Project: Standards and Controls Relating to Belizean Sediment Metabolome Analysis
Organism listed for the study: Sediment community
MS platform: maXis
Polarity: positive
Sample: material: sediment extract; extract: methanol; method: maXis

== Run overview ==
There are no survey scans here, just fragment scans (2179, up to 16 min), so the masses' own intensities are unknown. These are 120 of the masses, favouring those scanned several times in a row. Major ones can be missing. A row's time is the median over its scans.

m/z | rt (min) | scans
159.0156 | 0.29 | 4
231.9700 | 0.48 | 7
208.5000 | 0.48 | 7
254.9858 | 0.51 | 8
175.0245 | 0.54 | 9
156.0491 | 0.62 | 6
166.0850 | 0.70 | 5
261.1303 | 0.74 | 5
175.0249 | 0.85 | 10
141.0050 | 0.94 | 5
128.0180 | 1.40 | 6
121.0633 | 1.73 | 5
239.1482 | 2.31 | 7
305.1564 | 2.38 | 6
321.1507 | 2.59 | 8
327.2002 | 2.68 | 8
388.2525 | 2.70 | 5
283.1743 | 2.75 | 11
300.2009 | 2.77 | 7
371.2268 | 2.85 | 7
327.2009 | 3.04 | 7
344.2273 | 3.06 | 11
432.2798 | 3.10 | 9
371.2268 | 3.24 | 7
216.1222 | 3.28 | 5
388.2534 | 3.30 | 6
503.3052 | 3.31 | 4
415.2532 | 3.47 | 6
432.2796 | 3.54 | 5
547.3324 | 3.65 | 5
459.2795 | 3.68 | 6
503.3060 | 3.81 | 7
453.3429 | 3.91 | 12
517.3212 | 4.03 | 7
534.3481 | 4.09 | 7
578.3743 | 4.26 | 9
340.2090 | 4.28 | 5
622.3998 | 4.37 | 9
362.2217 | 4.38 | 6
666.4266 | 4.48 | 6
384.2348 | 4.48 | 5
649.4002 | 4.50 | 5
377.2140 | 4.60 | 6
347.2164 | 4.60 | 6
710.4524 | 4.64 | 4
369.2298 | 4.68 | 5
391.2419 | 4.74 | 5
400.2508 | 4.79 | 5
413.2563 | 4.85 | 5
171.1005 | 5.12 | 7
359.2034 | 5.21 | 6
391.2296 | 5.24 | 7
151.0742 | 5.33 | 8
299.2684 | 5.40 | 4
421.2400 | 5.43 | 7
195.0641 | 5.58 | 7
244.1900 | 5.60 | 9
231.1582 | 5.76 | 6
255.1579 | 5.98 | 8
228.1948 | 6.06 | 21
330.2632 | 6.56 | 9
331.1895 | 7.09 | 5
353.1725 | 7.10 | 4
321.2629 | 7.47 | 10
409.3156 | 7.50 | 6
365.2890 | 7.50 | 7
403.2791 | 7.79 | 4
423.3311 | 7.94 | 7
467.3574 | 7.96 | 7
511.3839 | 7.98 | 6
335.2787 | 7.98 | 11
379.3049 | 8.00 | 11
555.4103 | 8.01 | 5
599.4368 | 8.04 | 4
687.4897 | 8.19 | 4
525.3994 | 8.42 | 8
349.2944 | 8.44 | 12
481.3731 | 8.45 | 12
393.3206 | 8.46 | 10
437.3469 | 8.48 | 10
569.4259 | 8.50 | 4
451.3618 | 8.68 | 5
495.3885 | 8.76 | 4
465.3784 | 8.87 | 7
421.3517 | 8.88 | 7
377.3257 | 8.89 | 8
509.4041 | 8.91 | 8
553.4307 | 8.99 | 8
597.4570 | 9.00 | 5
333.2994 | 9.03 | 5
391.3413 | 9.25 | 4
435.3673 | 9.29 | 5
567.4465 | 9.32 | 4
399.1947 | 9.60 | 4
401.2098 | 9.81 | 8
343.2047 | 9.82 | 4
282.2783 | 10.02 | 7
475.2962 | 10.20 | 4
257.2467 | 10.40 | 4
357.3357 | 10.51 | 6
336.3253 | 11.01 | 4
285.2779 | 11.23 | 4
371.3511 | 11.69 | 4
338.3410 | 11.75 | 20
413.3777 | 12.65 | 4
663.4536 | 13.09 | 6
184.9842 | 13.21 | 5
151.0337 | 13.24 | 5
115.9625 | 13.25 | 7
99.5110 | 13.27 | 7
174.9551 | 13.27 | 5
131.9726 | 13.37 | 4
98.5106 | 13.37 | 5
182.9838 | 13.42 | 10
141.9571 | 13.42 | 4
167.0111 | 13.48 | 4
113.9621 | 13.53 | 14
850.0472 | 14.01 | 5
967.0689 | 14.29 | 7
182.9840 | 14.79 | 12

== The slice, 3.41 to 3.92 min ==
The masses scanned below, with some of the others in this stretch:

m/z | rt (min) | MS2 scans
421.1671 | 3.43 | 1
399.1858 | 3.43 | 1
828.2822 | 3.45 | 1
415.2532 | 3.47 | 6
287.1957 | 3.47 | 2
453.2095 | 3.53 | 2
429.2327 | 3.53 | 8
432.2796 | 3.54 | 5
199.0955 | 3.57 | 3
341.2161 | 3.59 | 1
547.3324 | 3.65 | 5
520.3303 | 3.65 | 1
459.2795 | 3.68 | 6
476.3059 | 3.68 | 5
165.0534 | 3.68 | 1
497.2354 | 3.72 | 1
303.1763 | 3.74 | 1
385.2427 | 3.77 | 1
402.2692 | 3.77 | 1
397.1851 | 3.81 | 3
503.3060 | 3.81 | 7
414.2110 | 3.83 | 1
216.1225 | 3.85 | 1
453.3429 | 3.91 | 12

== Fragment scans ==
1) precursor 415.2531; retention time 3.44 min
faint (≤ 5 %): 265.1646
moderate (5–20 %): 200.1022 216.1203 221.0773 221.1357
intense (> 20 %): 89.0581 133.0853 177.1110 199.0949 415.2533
[M+H]+ of C18H38O10, probably Nonaethylene glycol, OCCOCCOCCOCCOCCOCCOCCOCCOCCO. (p = 0.79).
Chance of each structure for C18H38O10 [M+H]+: Nonaethylene glycol, OCCOCCOCCOCCOCCOCCOCCOCCOCCO: 79%; OCCOCCOCCOCC(COCCO)COCCOCCOCCO: 7%; OCCOCCOCCOCCOCCOCC(O)CCC(CO)(CO)CO: 4%; none of these: 10%
Fragment ions: m/z 89.0581 C4H9O2+; m/z 133.0853 C6H13O3+; m/z 177.1110 C8H17O4+; m/z 199.0949 C10H15O4+; m/z 415.2533 C18H39O10+ (precursor)

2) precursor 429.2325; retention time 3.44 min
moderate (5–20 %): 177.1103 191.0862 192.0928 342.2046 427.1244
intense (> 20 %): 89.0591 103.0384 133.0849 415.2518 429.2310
Best ion formula, uncertain: C18H37O11+. (p = 0.63).
Fragment ions: m/z 89.0591 C4H9O2+; m/z 103.0384 C4H7O3+; m/z 133.0849 C6H13O3+; m/z 177.1103 C8H17O4+; m/z 192.0928 C15H12+•; m/z 429.2310 C18H37O11+ (precursor)

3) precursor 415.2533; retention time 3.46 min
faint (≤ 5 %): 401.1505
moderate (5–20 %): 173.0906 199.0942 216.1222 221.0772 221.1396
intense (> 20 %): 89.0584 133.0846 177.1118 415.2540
Low-mass fragments fit 173.0906 C7H13N2O3+, 89.0584 C4H9O2+. Possible markers: 89.0584 (polyethylene glycol unit).

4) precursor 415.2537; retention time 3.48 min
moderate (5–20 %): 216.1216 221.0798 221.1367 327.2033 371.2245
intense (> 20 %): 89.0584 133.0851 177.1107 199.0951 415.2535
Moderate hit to Nonaethylene glycol, OCCOCCOCCOCCOCCOCCOCCOCCOCCO; C18H38O10 as [M+H]+. The formula is firmer than the structure. Compound class: Organic oxygen compounds > Organooxygen compounds.
Fragment ions: m/z 89.0584 C4H9O2+; m/z 133.0851 C6H13O3+; m/z 177.1107 C8H17O4+; m/z 221.1367 C10H21O5+; m/z 371.2245 C16H35O9+ (C2H4O lost); m/z 415.2535 C18H39O10+ (precursor)

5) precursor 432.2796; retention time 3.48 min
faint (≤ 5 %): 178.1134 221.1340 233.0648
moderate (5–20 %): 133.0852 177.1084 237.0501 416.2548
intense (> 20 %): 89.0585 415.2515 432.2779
Elutes with scan 1, and the two masses fit one molecule, C18H38O10, as [M+H]+ there and [M+NH4]+ here. That would make the ion C18H42NO10+.
Fragment ions: m/z 89.0585 C4H9O2+; m/z 133.0852 C6H13O3+; m/z 233.0648 C9H13O7+; m/z 415.2515 C18H39O10+ (NH3 lost); m/z 432.2779 C18H42NO10+ (precursor)

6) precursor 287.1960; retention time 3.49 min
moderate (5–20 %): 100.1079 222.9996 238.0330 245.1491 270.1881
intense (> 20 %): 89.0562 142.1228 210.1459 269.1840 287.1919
Mass differences fit H2O to 269.1840, C3H6 to 245.1491.

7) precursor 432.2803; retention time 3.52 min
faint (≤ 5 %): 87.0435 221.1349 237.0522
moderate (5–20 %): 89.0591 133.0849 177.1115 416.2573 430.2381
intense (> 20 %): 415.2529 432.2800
Elutes with scan 1, and together they fit one molecule, C18H38O10, as [M+H]+ there and [M+NH4]+ here. Without that clue: Mass differences fit NH3 to 415.2529. Low-mass fragments fit 133.0849 C6H13O3+, 89.0591 C4H9O2+. Possible markers: 133.0849 (polyethylene glycol unit), 89.0591 (polyethylene glycol unit).

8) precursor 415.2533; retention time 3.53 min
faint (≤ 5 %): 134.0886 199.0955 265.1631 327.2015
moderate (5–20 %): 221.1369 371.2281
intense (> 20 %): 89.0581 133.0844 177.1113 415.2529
[M+H]+, C18H38O10, OCCOCCOCCOCCOCCOCCOCCOCCOCCO, Nonaethylene glycol [level 2]. Compound class: Organic oxygen compounds / Organooxygen compounds.
Fragment ions: m/z 133.0844 C6H13O3+; m/z 177.1113 C8H17O4+; m/z 221.1369 C10H21O5+; m/z 265.1631 C12H25O6+; m/z 415.2529 C18H39O10+ (precursor)

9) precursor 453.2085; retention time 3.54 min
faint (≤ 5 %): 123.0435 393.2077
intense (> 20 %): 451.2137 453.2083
Comes out with scan 1, and the two masses fit one molecule, C18H38O10, as [M+H]+ there and [M+K]+ here. So this ion is probably C18H38KO10+.

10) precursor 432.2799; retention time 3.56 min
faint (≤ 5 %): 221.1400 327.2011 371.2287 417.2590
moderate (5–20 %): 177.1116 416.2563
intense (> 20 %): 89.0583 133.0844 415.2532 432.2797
Appears at about the same time as scan 1, and the two masses fit one molecule, C18H38O10, as [M+H]+ there and [M+NH4]+ here. That would make the ion C18H42NO10+.

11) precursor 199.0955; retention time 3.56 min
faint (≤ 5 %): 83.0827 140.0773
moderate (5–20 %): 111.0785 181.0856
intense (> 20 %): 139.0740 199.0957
Best ion formula, uncertain: C10H15O4+. Another ion of the same compound would help confirm this. (p = 0.56).
Fragment ions: m/z 139.0740 C8H11O2+ (C2H4O2 lost); m/z 181.0856 C10H13O3+ (H2O lost); m/z 199.0957 C10H15O4+ (precursor)

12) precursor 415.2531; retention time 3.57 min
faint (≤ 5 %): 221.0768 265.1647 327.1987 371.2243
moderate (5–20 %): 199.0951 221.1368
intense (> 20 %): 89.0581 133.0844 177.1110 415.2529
C18H38O10, seen as [M+H]+. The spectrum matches Nonaethylene glycol, OCCOCCOCCOCCOCCOCCOCCOCCOCCO (MSI level 2). (Organooxygen compounds).
Fragment ions: m/z 89.0581 C4H9O2+; m/z 133.0844 C6H13O3+; m/z 177.1110 C8H17O4+; m/z 221.1368 C10H21O5+; m/z 327.1987 C14H31O8+ (C4H8O2 lost); m/z 371.2243 C16H35O9+ (C2H4O lost); m/z 415.2529 C18H39O10+ (precursor)

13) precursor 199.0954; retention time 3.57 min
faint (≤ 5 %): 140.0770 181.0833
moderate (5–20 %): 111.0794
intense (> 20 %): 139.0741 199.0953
Likely formula C10H14O4 ([M+H]+, ion C10H15O4+). (p = 0.91).
Fragment ions: m/z 111.0794 C7H11O+ (C3H4O3 lost); m/z 139.0741 C8H11O2+ (C2H4O2 lost); m/z 199.0953 C10H15O4+ (precursor)

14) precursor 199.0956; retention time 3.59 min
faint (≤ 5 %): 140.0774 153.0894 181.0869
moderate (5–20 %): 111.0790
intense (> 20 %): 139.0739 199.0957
Composition C10H15O4+; not identified further. (p = 1.00).
Fragment ions: m/z 111.0790 C7H11O+ (C3H4O3 lost); m/z 139.0739 C8H11O2+ (C2H4O2 lost); m/z 199.0957 C10H15O4+ (precursor)

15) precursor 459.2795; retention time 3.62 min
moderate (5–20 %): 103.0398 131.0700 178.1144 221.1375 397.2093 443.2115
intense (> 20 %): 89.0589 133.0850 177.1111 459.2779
[M+H]+ of C20H42O11, probably decaethylene glycol, OCCOCCOCCOCCOCCOCCOCCOCCOCCOCCO. (p = 0.83). Likely class: Organooxygen compounds.
Chance of each structure for C20H42O11 [M+H]+: decaethylene glycol, OCCOCCOCCOCCOCCOCCOCCOCCOCCOCCO: 83%; COC(COCCOCCOCCOCCOCCOCCOCCOCCO)OC: 4%; none of these: 13%
Fragment ions: m/z 89.0589 C4H9O2+; m/z 131.0700 C6H11O3+; m/z 133.0850 C6H13O3+; m/z 177.1111 C8H17O4+; m/z 221.1375 C10H21O5+; m/z 459.2779 C20H43O11+ (precursor)

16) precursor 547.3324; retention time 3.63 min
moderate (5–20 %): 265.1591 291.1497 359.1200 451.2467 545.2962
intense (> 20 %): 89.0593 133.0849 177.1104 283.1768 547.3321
Low-mass fragments fit 133.0849 C6H13O3+, 89.0593 C4H9O2+. Possible markers: 133.0849 (polyethylene glycol unit), 89.0593 (polyethylene glycol unit).

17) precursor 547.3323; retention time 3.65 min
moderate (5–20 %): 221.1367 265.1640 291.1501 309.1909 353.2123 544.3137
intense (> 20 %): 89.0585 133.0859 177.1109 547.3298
[M+H]+ of C24H50O13, probably dodecaethylene glycol, OCCOCCOCCOCCOCCOCCOCCOCCOCCOCCOCCOCCO. (p = 0.80). Likely class: Organooxygen compounds.
Chance of each structure for C24H50O13 [M+H]+: dodecaethylene glycol, OCCOCCOCCOCCOCCOCCOCCOCCOCCOCCOCCOCCO: 80%; OCCOCCOCCOCCOCCOCCCCOCCOCCOCCOCCOCCOO: 3%; none of these: 17%
Fragment ions: m/z 89.0585 C4H9O2+; m/z 133.0859 C6H13O3+; m/z 177.1109 C8H17O4+; m/z 221.1367 C10H21O5+; m/z 547.3298 C24H51O13+ (precursor)

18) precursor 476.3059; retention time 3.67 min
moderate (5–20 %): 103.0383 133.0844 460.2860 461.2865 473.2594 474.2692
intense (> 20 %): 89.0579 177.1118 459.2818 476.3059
Elutes with scan 15, and together they fit one molecule, C20H42O11, as [M+H]+ there and [M+NH4]+ here. That would make the ion C20H46NO11+.

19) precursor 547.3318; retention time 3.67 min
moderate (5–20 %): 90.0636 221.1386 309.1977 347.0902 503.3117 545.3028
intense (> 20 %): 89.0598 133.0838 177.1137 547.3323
Low-mass fragments fit 89.0598 C4H9O2+. Possible markers: 89.0598 (polyethylene glycol unit).

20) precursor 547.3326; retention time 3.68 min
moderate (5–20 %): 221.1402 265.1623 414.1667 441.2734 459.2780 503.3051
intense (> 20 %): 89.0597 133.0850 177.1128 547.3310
[M+H]+ of C24H50O13, probably dodecaethylene glycol, OCCOCCOCCOCCOCCOCCOCCOCCOCCOCCOCCOCCO.

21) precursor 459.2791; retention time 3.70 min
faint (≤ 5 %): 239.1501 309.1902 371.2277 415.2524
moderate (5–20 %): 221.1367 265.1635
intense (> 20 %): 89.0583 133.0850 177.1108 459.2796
[M+H]+, C20H42O11, C(COCCO)OCCOCCOCCOCCOCCOCCOCCOCCO, decaethylene glycol [level 2]. Class: Organic oxygen compounds / Organooxygen compounds.
Fragment ions: m/z 89.0583 C4H9O2+; m/z 133.0850 C6H13O3+; m/z 177.1108 C8H17O4+; m/z 221.1367 C10H21O5+; m/z 265.1635 C12H25O6+; m/z 415.2524 C18H39O10+ (C2H4O lost); m/z 459.2796 C20H43O11+ (precursor)

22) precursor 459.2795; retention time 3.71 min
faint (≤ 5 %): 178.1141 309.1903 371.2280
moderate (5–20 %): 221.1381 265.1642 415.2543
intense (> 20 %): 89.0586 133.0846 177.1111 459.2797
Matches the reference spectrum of decaethylene glycol. Formula C20H42O11, ion [M+H]+, structure OCCOCCOCCOCCOCCOCCOCCOCCOCCOCCO. Class: Organic oxygen compounds / Organooxygen compounds.
Fragment ions: m/z 89.0586 C4H9O2+; m/z 133.0846 C6H13O3+; m/z 177.1111 C8H17O4+; m/z 459.2797 C20H43O11+ (precursor)

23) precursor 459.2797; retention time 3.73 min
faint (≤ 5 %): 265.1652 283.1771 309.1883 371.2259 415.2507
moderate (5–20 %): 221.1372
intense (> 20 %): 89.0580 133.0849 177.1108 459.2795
C20H42O11, seen as [M+H]+. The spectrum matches decaethylene glycol, OCCOCCOCCOCCOCCOCCOCCOCCOCCOCCO (MSI level 2). (Organic oxygen compounds > Organooxygen compounds).
Fragment ions: m/z 133.0849 C6H13O3+; m/z 177.1108 C8H17O4+; m/z 221.1372 C10H21O5+; m/z 309.1883 C14H29O7+; m/z 371.2259 C16H35O9+ (C4H8O2 lost); m/z 415.2507 C18H39O10+ (C2H4O lost); m/z 459.2795 C20H43O11+ (precursor)

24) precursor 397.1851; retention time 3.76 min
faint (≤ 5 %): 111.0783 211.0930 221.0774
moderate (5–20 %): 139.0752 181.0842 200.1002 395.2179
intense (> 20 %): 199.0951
Best ion formula, uncertain: C20H29O8+. Another ion of the same compound would help confirm this. (p = 0.82).
Fragment ions: m/z 139.0752 C8H11O2+; m/z 181.0842 C10H13O3+; m/z 199.0951 C10H15O4+

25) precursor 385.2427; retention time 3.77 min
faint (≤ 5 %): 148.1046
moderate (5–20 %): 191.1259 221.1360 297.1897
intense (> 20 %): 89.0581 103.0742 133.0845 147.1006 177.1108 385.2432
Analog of Nonaethylene glycol (OCCOCCOCCOCCOCCOCCOCCOCCOCCO); mass difference -30.0106, -CH2O. That gives C17H36O9 ([M+H]+). The link is tentative.
Fragment ions: m/z 89.0581 C4H9O2+; m/z 103.0742 C5H11O2+; m/z 133.0845 C6H13O3+; m/z 147.1006 C7H15O3+; m/z 177.1108 C8H17O4+; m/z 191.1259 C9H19O4+; m/z 221.1360 C10H21O5+; m/z 297.1897 C13H29O7+ (C4H8O2 lost); m/z 385.2432 C17H37O9+ (precursor)

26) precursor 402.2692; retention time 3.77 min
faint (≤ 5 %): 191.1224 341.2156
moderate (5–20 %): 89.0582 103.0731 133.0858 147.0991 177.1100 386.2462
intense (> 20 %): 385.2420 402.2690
Appears at about the same time as scan 25, and the two masses fit one molecule, C17H36O9, as [M+H]+ there and [M+NH4]+ here. [M+NH4]+ of C17H36O9, probably COCCOCCOCCOCCOCCOCCOCCOCCO. (p = 0.72). Likely class: Organooxygen compounds. A better scan would help confirm this.
Chance of each structure for C17H36O9 [M+NH4]+: COCCOCCOCCOCCOCCOCCOCCOCCO: 72%; none of these: 28%
Fragment ions: m/z 89.0582 C4H9O2+; m/z 133.0858 C6H13O3+; m/z 177.1100 C8H17O4+; m/z 341.2156 C15H33O8+ (C2H7NO lost); m/z 385.2420 C17H37O9+ (NH3 lost); m/z 402.2690 C17H40NO9+ (precursor)

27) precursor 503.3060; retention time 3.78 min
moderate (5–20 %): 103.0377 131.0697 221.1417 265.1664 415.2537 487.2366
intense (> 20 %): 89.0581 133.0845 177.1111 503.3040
[M+H]+ of C22H46O12, probably undecaethylene glycol, OCCOCCOCCOCCOCCOCCOCCOCCOCCOCCOCCO. (p = 0.83). Likely class: Organooxygen compounds.
Chance of each structure for C22H46O12 [M+H]+: undecaethylene glycol, OCCOCCOCCOCCOCCOCCOCCOCCOCCOCCOCCO: 83%; none of these: 17%
Fragment ions: m/z 89.0581 C4H9O2+; m/z 103.0377 C4H7O3+; m/z 131.0697 C6H11O3+; m/z 133.0845 C6H13O3+; m/z 177.1111 C8H17O4+; m/z 503.3040 C22H47O12+ (precursor)

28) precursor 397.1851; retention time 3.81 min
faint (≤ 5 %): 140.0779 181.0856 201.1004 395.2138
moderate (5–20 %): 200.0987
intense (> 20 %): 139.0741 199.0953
Composition C20H29O8+; not identified further. (p = 0.93).
Fragment ions: m/z 139.0741 C8H11O2+; m/z 199.0953 C10H15O4+

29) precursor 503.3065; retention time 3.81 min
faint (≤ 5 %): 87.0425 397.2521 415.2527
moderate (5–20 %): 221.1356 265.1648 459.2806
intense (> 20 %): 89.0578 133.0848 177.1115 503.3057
[M+H]+ of C22H46O12, probably undecaethylene glycol, OCCOCCOCCOCCOCCOCCOCCOCCOCCOCCOCCO. (p = 0.78). Likely class: Organooxygen compounds. A better scan would help confirm this.
Chance of each structure for C22H46O12 [M+H]+: undecaethylene glycol, OCCOCCOCCOCCOCCOCCOCCOCCOCCOCCOCCO: 78%; none of these: 22%
Fragment ions: m/z 87.0425 C4H7O2+; m/z 133.0848 C6H13O3+; m/z 177.1115 C8H17O4+; m/z 415.2527 C18H39O10+ (C4H8O2 lost); m/z 503.3057 C22H47O12+ (precursor)

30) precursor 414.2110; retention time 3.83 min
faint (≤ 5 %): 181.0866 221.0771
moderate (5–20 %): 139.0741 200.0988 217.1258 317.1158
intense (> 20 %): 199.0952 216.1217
Best ion formula, uncertain: C20H32NO8+. (p = 0.87).
Fragment ions: m/z 139.0741 C8H11O2+; m/z 199.0952 C10H15O4+; m/z 216.1217 C10H18NO4+

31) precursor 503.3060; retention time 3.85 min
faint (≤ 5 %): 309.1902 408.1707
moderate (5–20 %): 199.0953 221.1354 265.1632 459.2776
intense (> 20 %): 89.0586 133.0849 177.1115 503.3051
Level 3: C22H46O12 | [M+H]+ | undecaethylene glycol or isomer | OCCOCCOCCOCCOCCOCCOCCOCCOCCOCCOCCO. Belongs to Organic oxygen compounds > Organooxygen compounds.
Fragment ions: m/z 89.0586 C4H9O2+; m/z 133.0849 C6H13O3+; m/z 177.1115 C8H17O4+; m/z 265.1632 C12H25O6+; m/z 503.3051 C22H47O12+ (precursor)

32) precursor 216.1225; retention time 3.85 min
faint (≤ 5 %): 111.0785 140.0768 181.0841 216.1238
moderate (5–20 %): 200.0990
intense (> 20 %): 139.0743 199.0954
Composition C10H18NO4+; not identified further. (p = 1.00).
Fragment ions: m/z 139.0743 C8H11O2+ (C2H7NO2 lost); m/z 181.0841 C10H13O3+ (H2O + NH3 lost); m/z 199.0954 C10H15O4+ (NH3 lost); m/z 216.1238 C10H18NO4+ (precursor)

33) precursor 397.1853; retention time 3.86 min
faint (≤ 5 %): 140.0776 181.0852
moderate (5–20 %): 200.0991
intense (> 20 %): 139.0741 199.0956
Composition C20H29O8+; not identified further. (p = 0.93).
Fragment ions: m/z 139.0741 C8H11O2+; m/z 199.0956 C10H15O4+

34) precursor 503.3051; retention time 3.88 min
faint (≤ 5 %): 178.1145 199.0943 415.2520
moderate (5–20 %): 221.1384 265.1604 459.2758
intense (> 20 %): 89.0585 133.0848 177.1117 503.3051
undecaethylene glycol, OCCOCCOCCOCCOCCOCCOCCOCCOCCOCCOCCO; C22H46O12, [M+H]+. No standard was run. (p = 0.94). Likely class: Organooxygen compounds.
Chance of each structure for C22H46O12 [M+H]+: undecaethylene glycol, OCCOCCOCCOCCOCCOCCOCCOCCOCCOCCOCCO: 94%; none of these: 6%
Fragment ions: m/z 89.0585 C4H9O2+; m/z 133.0848 C6H13O3+; m/z 177.1117 C8H17O4+; m/z 199.0943 C10H15O4+; m/z 415.2520 C18H39O10+ (C4H8O2 lost); m/z 459.2758 C20H43O11+ (C2H4O lost); m/z 503.3051 C22H47O12+ (precursor)

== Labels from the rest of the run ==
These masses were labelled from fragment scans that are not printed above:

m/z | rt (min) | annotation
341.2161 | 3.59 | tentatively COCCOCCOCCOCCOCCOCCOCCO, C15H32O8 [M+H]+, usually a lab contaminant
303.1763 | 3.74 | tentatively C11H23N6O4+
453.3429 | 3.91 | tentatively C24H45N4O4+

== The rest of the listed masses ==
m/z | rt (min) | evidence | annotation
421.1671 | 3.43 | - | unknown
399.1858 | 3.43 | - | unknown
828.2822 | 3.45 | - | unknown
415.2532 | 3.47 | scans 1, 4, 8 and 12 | likely Nonaethylene glycol, C18H38O10 [M+H]+, usually a lab contaminant
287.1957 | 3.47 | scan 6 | unknown
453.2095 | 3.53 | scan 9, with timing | probably [M+K]+ of the molecule that gives 415.2532 (likely Nonaethylene glycol), usually a lab contaminant
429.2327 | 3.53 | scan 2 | tentatively C18H37O11+
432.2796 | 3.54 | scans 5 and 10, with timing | probably [M+NH4]+ of the molecule that gives 415.2532 (likely Nonaethylene glycol), usually a lab contaminant
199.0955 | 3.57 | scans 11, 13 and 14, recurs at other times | probably C10H14O4 [M+H]+ (perhaps background, or a peak's tail)
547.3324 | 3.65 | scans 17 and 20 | likely dodecaethylene glycol, C24H50O13 [M+H]+, usually a lab contaminant
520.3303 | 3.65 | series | likely an ethoxylated polymer, one of a series 44.026 Da apart in neutral mass
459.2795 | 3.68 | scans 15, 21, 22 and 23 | likely decaethylene glycol, C20H42O11 [M+H]+, usually a lab contaminant
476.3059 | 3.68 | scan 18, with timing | probably [M+NH4]+ of the molecule that gives 459.2795 (likely decaethylene glycol), usually a lab contaminant
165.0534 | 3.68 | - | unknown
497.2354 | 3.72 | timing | probably [M+K]+ of the molecule that gives 459.2795 (likely decaethylene glycol), usually a lab contaminant
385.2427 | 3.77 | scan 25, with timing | probably [M+H]+ of the molecule that gives 402.2692 (likely COCCOCCOCCOCCOCCOCCOCCOCCO), usually a lab contaminant
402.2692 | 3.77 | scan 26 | likely COCCOCCOCCOCCOCCOCCOCCOCCO, C17H36O9 [M+NH4]+, usually a lab contaminant
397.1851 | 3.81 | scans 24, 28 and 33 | tentatively C20H29O8+
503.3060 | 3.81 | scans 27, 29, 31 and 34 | likely undecaethylene glycol, C22H46O12 [M+H]+, usually a lab contaminant
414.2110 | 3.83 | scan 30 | tentatively C20H32NO8+
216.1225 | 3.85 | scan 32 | C10H18NO4+

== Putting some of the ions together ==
- At 3.47 min, 3 masses probably come from one molecule, likely Nonaethylene glycol (C18H38O10), usually a lab contaminant: 415.2532 [M+H]+, 432.2796 [M+NH4]+ and 453.2095 [M+K]+.
- At 3.68 min, 3 masses probably come from one molecule, likely decaethylene glycol (C20H42O11), usually a lab contaminant: 459.2795 [M+H]+, 476.3059 [M+NH4]+ and 497.2354 [M+K]+.
- At 3.77 min, 2 masses probably come from one molecule, likely COCCOCCOCCOCCOCCOCCOCCOCCO (C17H36O9), usually a lab contaminant: 402.2692 [M+NH4]+ and 385.2427 [M+H]+.